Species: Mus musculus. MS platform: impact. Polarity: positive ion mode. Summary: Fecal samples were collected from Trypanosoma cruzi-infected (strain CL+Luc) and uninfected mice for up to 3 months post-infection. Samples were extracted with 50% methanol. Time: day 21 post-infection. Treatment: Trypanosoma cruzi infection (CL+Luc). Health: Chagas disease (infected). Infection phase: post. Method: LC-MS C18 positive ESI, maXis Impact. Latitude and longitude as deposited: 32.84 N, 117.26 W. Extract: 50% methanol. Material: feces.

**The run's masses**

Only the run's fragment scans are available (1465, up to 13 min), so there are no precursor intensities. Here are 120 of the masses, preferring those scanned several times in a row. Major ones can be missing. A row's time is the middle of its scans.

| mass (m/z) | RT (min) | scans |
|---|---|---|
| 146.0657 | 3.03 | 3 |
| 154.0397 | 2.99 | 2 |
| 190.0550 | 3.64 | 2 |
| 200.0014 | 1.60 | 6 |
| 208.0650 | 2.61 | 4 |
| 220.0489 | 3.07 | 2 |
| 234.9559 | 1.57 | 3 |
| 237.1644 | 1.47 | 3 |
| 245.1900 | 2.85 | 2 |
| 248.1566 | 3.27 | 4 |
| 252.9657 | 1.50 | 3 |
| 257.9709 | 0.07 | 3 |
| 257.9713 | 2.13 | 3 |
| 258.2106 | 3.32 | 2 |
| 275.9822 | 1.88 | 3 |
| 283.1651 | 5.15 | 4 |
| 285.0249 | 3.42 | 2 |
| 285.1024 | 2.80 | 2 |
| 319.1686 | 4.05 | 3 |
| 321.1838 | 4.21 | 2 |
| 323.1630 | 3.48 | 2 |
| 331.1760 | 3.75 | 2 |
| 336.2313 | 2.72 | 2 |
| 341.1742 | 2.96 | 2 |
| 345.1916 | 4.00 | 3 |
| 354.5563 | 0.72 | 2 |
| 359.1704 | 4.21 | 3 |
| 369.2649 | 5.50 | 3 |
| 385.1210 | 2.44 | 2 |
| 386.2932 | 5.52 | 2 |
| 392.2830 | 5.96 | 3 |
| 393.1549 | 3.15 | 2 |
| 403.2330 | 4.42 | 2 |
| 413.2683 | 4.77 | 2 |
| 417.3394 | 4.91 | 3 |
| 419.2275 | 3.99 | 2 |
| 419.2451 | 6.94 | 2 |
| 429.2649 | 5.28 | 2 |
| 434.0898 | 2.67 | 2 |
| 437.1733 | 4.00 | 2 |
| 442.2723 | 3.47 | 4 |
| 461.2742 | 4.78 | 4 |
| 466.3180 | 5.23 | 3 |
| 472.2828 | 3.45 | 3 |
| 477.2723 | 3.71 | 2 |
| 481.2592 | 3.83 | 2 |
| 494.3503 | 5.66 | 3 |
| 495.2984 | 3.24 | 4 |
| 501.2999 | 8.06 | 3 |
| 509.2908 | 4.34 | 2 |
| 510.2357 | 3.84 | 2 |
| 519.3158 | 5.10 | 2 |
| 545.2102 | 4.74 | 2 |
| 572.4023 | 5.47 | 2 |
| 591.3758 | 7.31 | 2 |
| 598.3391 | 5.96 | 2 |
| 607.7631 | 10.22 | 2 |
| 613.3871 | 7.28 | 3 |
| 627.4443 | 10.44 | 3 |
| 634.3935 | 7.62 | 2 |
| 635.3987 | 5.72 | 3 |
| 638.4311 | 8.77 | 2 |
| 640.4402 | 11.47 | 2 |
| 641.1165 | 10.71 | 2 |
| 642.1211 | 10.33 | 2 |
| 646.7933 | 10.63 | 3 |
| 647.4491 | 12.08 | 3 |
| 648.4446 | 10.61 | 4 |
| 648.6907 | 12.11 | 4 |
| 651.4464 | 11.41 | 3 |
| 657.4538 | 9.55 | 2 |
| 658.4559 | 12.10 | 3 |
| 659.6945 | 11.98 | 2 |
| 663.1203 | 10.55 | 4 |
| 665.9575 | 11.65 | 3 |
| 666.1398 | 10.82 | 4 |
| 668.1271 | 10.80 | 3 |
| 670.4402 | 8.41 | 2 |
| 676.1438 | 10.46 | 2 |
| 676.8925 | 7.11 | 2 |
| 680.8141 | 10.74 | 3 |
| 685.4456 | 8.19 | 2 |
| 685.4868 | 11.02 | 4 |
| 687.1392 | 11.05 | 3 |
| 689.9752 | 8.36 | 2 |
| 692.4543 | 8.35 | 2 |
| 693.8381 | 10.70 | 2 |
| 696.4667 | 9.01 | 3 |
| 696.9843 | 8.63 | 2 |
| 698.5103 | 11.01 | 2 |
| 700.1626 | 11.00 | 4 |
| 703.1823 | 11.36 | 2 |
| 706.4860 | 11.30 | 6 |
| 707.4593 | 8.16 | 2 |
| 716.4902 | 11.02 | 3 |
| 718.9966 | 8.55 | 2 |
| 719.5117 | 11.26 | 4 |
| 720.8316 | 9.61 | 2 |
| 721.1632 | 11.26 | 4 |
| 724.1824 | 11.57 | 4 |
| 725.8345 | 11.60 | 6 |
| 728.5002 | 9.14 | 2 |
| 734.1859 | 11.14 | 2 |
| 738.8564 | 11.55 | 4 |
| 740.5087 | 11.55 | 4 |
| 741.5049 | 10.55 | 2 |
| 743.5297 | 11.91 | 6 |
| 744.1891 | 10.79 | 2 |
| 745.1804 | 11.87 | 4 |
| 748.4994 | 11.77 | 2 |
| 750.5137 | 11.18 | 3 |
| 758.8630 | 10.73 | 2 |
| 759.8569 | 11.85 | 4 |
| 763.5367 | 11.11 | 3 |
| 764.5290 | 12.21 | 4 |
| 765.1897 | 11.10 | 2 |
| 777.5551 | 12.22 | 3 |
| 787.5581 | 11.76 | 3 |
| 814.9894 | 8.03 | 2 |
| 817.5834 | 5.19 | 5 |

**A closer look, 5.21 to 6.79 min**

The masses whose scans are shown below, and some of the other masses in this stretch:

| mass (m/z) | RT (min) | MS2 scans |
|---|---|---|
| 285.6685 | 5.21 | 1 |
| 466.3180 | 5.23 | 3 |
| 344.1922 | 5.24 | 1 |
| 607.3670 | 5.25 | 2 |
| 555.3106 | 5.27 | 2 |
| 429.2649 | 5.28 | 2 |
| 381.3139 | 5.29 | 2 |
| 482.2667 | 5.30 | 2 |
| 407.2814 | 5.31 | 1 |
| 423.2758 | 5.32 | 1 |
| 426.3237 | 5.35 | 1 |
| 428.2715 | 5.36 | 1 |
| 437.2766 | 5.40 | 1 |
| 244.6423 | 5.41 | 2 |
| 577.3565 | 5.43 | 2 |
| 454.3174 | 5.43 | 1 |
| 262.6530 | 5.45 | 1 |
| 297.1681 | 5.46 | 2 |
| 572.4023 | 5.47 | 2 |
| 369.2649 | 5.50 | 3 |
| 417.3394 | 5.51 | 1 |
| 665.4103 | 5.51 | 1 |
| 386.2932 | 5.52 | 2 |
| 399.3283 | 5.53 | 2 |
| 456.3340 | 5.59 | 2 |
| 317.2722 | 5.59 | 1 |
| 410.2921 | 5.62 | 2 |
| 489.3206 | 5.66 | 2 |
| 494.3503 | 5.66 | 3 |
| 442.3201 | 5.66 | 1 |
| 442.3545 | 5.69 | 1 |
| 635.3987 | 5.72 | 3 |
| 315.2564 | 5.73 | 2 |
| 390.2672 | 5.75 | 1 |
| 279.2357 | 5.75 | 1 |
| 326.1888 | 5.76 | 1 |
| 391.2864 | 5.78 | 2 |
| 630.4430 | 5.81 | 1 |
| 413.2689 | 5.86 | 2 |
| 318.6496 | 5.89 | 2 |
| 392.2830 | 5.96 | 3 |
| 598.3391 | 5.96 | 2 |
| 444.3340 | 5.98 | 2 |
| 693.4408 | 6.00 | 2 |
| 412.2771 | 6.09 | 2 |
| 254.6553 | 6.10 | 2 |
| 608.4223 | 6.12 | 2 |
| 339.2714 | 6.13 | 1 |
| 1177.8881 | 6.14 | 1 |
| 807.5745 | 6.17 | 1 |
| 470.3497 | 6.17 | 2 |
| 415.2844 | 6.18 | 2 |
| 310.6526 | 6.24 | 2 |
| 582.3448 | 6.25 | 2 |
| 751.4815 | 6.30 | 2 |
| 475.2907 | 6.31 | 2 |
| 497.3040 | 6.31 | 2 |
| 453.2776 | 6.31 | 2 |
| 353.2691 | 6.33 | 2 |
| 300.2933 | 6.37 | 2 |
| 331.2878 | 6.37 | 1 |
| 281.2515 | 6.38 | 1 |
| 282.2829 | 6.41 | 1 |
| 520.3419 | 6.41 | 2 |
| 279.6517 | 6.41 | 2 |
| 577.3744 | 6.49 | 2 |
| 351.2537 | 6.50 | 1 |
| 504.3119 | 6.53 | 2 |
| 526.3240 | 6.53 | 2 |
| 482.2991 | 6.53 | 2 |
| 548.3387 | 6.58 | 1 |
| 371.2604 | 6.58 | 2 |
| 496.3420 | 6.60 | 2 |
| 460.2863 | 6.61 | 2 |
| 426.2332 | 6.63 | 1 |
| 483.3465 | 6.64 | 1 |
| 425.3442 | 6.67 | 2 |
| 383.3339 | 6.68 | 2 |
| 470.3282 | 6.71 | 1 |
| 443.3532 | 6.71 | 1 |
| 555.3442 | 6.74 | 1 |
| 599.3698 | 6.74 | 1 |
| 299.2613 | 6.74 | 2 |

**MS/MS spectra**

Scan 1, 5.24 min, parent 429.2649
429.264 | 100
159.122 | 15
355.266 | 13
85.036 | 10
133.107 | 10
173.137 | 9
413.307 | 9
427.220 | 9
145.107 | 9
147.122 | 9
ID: Best ion formula, uncertain: C24H38NaO5+. A better scan would help confirm this.

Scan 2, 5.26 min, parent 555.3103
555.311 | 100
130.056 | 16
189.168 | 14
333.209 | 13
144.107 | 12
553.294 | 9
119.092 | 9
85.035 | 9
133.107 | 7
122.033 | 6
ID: Formula: undetermined. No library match.

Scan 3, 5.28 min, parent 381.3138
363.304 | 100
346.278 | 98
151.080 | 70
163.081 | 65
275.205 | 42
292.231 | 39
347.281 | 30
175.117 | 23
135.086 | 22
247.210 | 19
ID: Best ion formula, uncertain: C22H41N2O3+. A better scan would help confirm this. Some main peaks are unassigned, so the spectrum may be mixed.

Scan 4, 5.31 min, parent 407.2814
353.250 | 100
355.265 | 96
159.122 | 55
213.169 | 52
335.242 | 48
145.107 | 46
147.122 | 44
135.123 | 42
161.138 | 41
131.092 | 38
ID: Ion formula C24H39O5+; adduct and structure open. A better scan would help confirm this. Some main peaks are unassigned, so the spectrum may be mixed.

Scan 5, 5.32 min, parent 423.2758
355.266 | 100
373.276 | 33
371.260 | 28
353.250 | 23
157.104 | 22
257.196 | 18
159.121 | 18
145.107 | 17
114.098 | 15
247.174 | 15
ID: Ion formula C24H39O6+; adduct and structure open.

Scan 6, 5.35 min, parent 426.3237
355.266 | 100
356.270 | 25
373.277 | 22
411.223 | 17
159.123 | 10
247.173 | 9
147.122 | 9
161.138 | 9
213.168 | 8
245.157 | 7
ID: Tentatively cholic acid, CC(CCC(=O)O)C1CCC2C3C(O)CC4CC(O)CCC4(C)C3CC(O)C12C or a related isomer (C24H40O5, [M+NH4]+). A better scan would help confirm this. Estimated probability 0.57.
Annotated peaks: 355.266 = C24H35O2+; 373.277 = C24H37O3+ loss of 2 H2O + NH3
Chance of each structure for C24H40O5 [M+NH4]+: cholic acid, CC(CCC(=O)O)C1CCC2C3C(O)CC4CC(O)CCC4(C)C3CC(O)C12C 8%; 1,3,12-Trihydroxycholan-24-oic acid, CC(CCC(=O)O)C1CCC2C3CCC4CC(O)CC(O)C4(C)C3CC(O)C12C 4%; CC(CCC(=O)O)C1CC(O)C2C3CCC4CC(O)CCC4(C)C3C(O)CC12C 3%; something else 85%

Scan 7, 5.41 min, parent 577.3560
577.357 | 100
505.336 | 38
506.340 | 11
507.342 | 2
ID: Likely formula C27H54O11 ([M+Na]+, ion C27H54NaO11+). This ion alone may not settle the call. Estimated probability 0.76.

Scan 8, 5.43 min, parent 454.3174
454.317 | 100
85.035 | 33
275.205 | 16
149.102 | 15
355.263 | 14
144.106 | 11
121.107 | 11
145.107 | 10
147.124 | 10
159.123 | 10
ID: Best ion formula, uncertain: C25H44NO6+. A better scan would help confirm this.

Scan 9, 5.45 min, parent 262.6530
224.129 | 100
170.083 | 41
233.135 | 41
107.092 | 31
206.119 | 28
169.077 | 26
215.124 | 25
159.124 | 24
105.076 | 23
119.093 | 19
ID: Formula: undetermined. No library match.

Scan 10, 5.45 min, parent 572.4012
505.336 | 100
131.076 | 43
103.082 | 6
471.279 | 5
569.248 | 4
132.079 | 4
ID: Comes out with scan 7, and the two masses fit one molecule, C27H54O11, as [M+Na]+ there and [M+NH4]+ here. The ion is then C27H58NO11+.
Annotated peaks: 471.279 = C21H43O11+; 505.336 = C26H49O9+
Chance of each structure for C27H54O11 [M+NH4]+: CC(O)COC(C)COC(C)COC(C)COC(C)COC(C)COC(C)COC(C)COC(C)C(=O)O (in silico) 19%; CC(O)COC(C)COC(C)COC(C)C(=O)OC(C)COC(C)COC(C)COC(C)COC(C)CO 6%; CC(O)COC(C)COC(C)COC(C)COC(C)COC(C)COC(C)COC(C)COCCC(=O)O 3%; something else 72%

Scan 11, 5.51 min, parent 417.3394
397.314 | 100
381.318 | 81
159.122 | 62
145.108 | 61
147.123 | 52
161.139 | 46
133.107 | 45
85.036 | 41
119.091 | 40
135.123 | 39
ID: Ion formula C27H45O3+; adduct and structure open. Some main peaks are unassigned, so the spectrum may be mixed.

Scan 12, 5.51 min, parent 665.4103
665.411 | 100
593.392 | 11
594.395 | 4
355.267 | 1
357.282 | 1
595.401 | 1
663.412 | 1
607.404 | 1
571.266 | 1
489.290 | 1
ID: Tentative formulas, best first: C40H57O8+, score 0.17. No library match.

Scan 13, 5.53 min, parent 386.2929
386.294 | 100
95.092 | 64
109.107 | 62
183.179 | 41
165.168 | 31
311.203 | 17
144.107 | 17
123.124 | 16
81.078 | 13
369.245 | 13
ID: Ion formula C21H40NO5+; adduct and structure open. A better scan would help confirm this. Some main peaks are unassigned, so the spectrum may be mixed.

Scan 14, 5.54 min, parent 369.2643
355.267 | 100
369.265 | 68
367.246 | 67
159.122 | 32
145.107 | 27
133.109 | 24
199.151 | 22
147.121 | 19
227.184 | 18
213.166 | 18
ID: Best ion formula, uncertain: C21H37O5+. This ion alone may not settle the call. Some main peaks are unassigned, so the spectrum may be mixed.

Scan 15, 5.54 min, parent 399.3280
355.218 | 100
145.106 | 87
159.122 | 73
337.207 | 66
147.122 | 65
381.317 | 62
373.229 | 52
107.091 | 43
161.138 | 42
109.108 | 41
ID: Best ion formula, uncertain: C27H43O2+. Some main peaks are unassigned, so the spectrum may be mixed.

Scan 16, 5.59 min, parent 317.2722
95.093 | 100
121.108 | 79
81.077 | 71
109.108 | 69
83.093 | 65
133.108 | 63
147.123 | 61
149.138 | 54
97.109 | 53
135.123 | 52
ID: Likely formula C18H36O4 ([M+H]+, ion C18H37O4+). Some main peaks are unassigned, so the spectrum may be mixed.

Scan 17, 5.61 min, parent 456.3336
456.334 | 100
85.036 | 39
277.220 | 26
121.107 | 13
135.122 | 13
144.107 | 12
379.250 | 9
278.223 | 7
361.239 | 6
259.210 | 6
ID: Best ion formula, uncertain: C25H46NO6+.

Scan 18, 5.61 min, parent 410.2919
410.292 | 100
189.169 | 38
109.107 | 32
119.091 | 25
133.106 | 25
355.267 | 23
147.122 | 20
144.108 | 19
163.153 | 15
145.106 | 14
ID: Best ion formula, uncertain: C23H40NO5+. Some main peaks are unassigned, so the spectrum may be mixed.

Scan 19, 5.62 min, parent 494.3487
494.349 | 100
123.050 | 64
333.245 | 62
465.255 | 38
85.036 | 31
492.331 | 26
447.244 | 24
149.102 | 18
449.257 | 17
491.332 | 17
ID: Best ion formula, uncertain: C28H48NO6+. A better scan would help confirm this.

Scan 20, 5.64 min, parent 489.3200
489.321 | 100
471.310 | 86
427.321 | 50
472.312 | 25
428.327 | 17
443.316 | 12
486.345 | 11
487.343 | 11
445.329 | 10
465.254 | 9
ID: Likely formula C27H46O6 ([M+Na]+, ion C27H46NaO6+). Estimated probability 0.93. Class: Steroids and steroid derivatives.
Annotated peaks: 427.321 = C26H44NaO3+ loss of CH2O3; 443.316 = C26H44NaO4+ loss of CH2O2; 445.329 = C26H46NaO4+ loss of CO2; 471.310 = C27H44NaO5+ loss of H2O; 489.321 = C27H46NaO6+ precursor
Chance of each structure for C27H46O6 [M+Na]+: CC(CCC(O)C(C)C(=O)O)C1CCC2C3C(O)CC4CC(O)CCC4(C)C3CC(O)C12C 7%; CC(CCCC(C)(O)C(=O)O)C1CCC2C3C(O)CC4CC(O)CCC4(C)C3CC(O)C12C 5%; something else 88%

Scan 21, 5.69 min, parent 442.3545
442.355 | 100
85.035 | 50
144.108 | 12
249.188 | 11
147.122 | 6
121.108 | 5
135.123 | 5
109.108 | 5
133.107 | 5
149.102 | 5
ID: Best ion formula, uncertain: C25H48NO5+. A better scan would help confirm this.

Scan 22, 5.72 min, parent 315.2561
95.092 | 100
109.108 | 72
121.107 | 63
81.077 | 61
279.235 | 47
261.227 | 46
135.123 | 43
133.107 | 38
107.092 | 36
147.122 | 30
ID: Likely formula C18H34O4 ([M+H]+, ion C18H35O4+). Some main peaks are unassigned, so the spectrum may be mixed.

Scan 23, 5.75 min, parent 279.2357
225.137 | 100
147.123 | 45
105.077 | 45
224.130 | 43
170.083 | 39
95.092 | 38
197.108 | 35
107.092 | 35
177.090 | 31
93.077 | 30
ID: Elutes with scan 22, and together they fit one molecule, C18H34O4, as [M+H]+ there and [M+H-2H2O]+ here. From this scan alone: Formula: undetermined. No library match.

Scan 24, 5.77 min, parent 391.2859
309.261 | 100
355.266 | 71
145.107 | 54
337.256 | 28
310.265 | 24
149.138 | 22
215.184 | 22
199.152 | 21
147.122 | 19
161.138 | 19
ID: Ion formula C24H39O4+; adduct and structure open. A better scan would help confirm this. Some main peaks are unassigned, so the spectrum may be mixed.

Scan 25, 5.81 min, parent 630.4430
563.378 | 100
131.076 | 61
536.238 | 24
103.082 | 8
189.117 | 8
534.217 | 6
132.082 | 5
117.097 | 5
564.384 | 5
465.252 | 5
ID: Likely formula C30H60O12 ([M+NH4]+, ion C30H64NO12+). A better scan would help confirm this. Estimated probability 0.89.
Annotated peaks: 563.378 = C29H55O10+
Chance of each structure for C30H60O12 [M+NH4]+: CC(O)COC(C)COC(C)COC(C)COC(C)COC(C)COC(C)COC(C)COC(C)COC(C)C(=O)O (in silico) 14%; CC(O)COC(C)COC(C)COC(C)COC(C)COC(C)COC(C)COC(C)COC(C)COCCC(=O)O 5%; something else 81%

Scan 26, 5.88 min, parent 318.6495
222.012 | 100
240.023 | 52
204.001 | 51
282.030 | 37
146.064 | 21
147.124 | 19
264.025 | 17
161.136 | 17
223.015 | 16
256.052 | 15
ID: Formula: undetermined. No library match.

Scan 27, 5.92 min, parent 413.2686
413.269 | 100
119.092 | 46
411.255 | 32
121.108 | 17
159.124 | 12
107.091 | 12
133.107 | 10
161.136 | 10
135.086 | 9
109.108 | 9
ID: Likely formula C24H38O4 ([M+Na]+, ion C24H38NaO4+). Some main peaks are unassigned, so the spectrum may be mixed.

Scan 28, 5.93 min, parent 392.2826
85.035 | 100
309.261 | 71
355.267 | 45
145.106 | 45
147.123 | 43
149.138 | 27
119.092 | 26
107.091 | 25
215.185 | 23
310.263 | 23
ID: Best ion formula, uncertain: C23H38NO4+. A better scan would help confirm this. Some main peaks are unassigned, so the spectrum may be mixed.

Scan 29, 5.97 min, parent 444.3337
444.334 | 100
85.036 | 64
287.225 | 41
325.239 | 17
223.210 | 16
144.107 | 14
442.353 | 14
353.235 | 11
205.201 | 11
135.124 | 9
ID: Best ion formula, uncertain: C24H46NO6+.

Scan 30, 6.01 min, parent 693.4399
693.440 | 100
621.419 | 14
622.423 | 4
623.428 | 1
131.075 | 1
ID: Likely formula C33H66O13 ([M+Na]+, ion C33H66NaO13+). This ion alone may not settle the call. Estimated probability 0.80.

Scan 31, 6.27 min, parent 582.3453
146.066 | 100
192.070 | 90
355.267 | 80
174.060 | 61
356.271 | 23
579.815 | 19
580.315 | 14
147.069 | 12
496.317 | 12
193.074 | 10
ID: Ion formula C34H48NO7+; adduct and structure open. A better scan would help confirm this.

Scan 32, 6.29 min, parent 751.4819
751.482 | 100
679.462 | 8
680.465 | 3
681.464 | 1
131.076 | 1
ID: Best ion formula, uncertain: C36H72NaO14+. This ion alone may not settle the call. Estimated probability 0.61.

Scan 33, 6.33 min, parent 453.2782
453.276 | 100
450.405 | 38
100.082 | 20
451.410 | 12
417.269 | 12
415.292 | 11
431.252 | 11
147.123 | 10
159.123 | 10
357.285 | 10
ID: Fragments with one fitting formula: 159.123 C6H15N4O+. Formula: undetermined. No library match.

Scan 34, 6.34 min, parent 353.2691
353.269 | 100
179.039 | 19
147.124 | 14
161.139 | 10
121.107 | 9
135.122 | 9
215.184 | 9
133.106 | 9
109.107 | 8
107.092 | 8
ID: Best ion formula, uncertain: C21H37O4+. A better scan would help confirm this.

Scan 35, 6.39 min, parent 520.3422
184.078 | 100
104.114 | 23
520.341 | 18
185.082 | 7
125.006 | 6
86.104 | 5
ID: Likely formula C26H50NO7P ([M+H]+, ion C26H51NO7P+). Estimated probability 0.93. Class: Glycerophospholipids.
Annotated peaks: 184.078 = C12H10NO+; 520.341 = C26H51NO7P+ precursor

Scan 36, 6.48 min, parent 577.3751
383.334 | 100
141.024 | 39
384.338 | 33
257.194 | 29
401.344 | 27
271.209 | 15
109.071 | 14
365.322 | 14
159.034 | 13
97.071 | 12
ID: Likely formula C33H52O8 ([M+H]+, ion C33H53O8+). Estimated probability 0.87. Class: Steroids and steroid derivatives.
Annotated peaks: 257.194 = C18H25O+; 271.209 = C19H27O+; 365.322 = C27H41+; 383.334 = C27H43O+; 401.344 = C27H45O2+

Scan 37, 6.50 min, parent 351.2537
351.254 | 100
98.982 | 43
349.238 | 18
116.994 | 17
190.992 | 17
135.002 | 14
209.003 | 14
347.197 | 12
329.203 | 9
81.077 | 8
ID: Ion formula C19H36NaO4+; adduct and structure open. This ion alone may not settle the call.

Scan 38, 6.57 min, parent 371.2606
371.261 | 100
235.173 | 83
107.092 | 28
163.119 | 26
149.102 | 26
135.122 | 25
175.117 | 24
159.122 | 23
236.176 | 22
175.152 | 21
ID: Best ion formula, uncertain: C24H35O3+. Some main peaks are unassigned, so the spectrum may be mixed.

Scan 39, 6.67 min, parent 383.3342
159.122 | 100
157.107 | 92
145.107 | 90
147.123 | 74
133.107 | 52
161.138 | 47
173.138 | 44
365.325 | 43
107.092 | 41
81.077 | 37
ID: Ion formula C27H43O+; adduct and structure open. Some main peaks are unassigned, so the spectrum may be mixed.

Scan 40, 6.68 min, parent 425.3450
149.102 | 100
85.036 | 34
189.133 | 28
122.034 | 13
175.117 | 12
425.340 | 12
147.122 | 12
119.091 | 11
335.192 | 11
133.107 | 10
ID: Best ion formula, uncertain: C29H45O2+. Some main peaks are unassigned, so the spectrum may be mixed.

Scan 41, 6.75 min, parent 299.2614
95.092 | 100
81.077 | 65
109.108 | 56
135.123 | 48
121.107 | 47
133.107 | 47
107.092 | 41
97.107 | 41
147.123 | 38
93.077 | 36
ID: Ion formula C18H35O3+; adduct and structure open. This ion alone may not settle the call. Some main peaks are unassigned, so the spectrum may be mixed.

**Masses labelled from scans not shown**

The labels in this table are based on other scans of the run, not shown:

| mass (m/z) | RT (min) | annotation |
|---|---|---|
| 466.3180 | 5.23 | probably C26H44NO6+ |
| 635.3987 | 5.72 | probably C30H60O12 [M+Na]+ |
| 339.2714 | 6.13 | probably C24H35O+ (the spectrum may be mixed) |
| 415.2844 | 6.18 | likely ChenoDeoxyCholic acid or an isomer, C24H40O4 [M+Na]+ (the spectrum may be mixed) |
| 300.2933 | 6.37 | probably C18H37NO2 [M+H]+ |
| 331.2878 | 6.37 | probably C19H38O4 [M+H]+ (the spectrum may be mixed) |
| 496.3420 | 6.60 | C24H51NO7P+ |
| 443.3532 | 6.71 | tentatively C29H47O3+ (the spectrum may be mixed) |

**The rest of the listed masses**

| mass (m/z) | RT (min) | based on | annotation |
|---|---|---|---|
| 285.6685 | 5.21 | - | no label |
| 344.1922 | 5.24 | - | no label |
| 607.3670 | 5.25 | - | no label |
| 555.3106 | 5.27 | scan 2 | no label |
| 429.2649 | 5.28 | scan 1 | tentatively C24H38NaO5+ |
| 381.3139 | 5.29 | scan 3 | tentatively C22H41N2O3+ (the spectrum may be mixed) |
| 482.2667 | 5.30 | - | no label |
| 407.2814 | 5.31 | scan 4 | probably C24H39O5+ (the spectrum may be mixed) |
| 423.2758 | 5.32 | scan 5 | probably C24H39O6+ |
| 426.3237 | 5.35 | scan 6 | tentatively cholic acid or an isomer, C24H40O5 [M+NH4]+ |
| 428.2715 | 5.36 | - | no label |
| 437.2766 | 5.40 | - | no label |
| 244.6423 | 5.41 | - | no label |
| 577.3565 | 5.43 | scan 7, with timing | probably [M+Na]+ of the molecule that gives 572.4023 (C27H54O11) |
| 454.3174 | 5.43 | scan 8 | tentatively C25H44NO6+ |
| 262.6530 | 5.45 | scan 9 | no label |
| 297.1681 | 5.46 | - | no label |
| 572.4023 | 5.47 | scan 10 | probably C27H54O11 [M+NH4]+ |
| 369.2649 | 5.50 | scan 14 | tentatively C21H37O5+ (the spectrum may be mixed) |
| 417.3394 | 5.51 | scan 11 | probably C27H45O3+ (the spectrum may be mixed) |
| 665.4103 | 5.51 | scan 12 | no label |
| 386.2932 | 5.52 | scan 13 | probably C21H40NO5+ (the spectrum may be mixed) |
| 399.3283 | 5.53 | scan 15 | tentatively C27H43O2+ (the spectrum may be mixed) |
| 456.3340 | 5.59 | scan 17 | tentatively C25H46NO6+ |
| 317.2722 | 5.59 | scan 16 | probably C18H36O4 [M+H]+ (the spectrum may be mixed) |
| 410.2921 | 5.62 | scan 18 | tentatively C23H40NO5+ (the spectrum may be mixed) |
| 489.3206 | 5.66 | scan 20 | probably C27H46O6 [M+Na]+ |
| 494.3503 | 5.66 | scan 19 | tentatively C28H48NO6+ |
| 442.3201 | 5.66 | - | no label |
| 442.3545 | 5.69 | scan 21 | tentatively C25H48NO5+ |
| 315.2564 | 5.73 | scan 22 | probably C18H34O4 [M+H]+ (the spectrum may be mixed) |
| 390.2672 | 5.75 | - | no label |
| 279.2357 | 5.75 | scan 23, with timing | probably [M+H-2H2O]+ of the molecule that gives 315.2564 (C18H34O4) |
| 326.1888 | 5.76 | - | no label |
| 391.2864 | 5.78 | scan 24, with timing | probably [M+H]+ of the molecule that gives 413.2689 (C24H38O4) |
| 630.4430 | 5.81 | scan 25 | probably C30H60O12 [M+NH4]+ |
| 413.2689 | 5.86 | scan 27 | probably C24H38O4 [M+Na]+ (the spectrum may be mixed) |
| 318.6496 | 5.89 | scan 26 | no label |
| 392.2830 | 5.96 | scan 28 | tentatively C23H38NO4+ (the spectrum may be mixed) |
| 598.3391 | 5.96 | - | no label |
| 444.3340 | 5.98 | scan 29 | tentatively C24H46NO6+ |
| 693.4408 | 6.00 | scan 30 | probably C33H66O13 [M+Na]+ |
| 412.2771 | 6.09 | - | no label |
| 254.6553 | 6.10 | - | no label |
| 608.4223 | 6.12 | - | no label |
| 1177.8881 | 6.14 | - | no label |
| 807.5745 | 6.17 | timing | probably [2M+Na]+ of the molecule that gives 415.2844 (likely ChenoDeoxyCholic acid or an isomer) |
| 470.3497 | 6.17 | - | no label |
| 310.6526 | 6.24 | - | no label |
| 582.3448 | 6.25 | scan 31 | probably C34H48NO7+ |
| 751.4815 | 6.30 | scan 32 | tentatively C36H72NaO14+ |
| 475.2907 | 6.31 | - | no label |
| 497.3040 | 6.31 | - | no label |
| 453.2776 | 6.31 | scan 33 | no label |
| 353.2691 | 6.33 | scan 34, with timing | tentatively C21H37O4+, though it may just be [M+Na]+ of the molecule that gives 331.2878 (C19H38O4) |
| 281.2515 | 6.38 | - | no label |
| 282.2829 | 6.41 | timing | probably [M+H-H2O]+ of the molecule that gives 300.2933 (C18H37NO2) |
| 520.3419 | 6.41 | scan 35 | probably C26H50NO7P [M+H]+ |
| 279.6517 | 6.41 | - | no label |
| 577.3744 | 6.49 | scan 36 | probably C33H52O8 [M+H]+ |
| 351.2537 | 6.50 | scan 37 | probably C19H36NaO4+ |
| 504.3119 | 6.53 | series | probably a PEG-type polymer or detergent, in a series 44.026 Da apart in neutral mass |
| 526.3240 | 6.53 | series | probably a PEG-type polymer or detergent, in a series 44.026 Da apart in neutral mass |
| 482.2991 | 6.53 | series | probably a PEG-type polymer or detergent, in a series 44.026 Da apart in neutral mass |
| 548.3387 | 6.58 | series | probably a PEG-type polymer or detergent, in a series 44.026 Da apart in neutral mass |
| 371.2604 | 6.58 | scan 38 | tentatively C24H35O3+ (the spectrum may be mixed) |
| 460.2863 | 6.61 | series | probably a PEG-type polymer or detergent, in a series 44.026 Da apart in neutral mass |
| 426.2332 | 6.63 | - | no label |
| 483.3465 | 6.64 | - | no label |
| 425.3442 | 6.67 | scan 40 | tentatively C29H45O2+ (the spectrum may be mixed) |
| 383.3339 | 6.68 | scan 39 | probably C27H43O+ (the spectrum may be mixed) |
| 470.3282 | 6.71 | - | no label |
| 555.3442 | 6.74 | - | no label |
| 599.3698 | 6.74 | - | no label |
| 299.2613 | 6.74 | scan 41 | probably C18H35O3+ (the spectrum may be mixed) |

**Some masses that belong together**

- At 5.47 min, 2 masses probably come from one molecule, C27H54O11: 572.4023 [M+NH4]+ and 577.3565 [M+Na]+.
- At 5.73 min, 2 masses probably come from one molecule, C18H34O4: 315.2564 [M+H]+ and 279.2357 [M+H-2H2O]+.
- At 5.86 min, 2 masses probably come from one molecule, C24H38O4: 413.2689 [M+Na]+ and 391.2864 [M+H]+.
- At 6.18 min, 2 masses probably come from one molecule, likely ChenoDeoxyCholic acid or an isomer (C24H40O4): 415.2844 [M+Na]+ and 807.5745 [2M+Na]+.
- At 6.37 min, 2 masses probably come from one molecule, C18H37NO2: 300.2933 [M+H]+ and 282.2829 [M+H-H2O]+.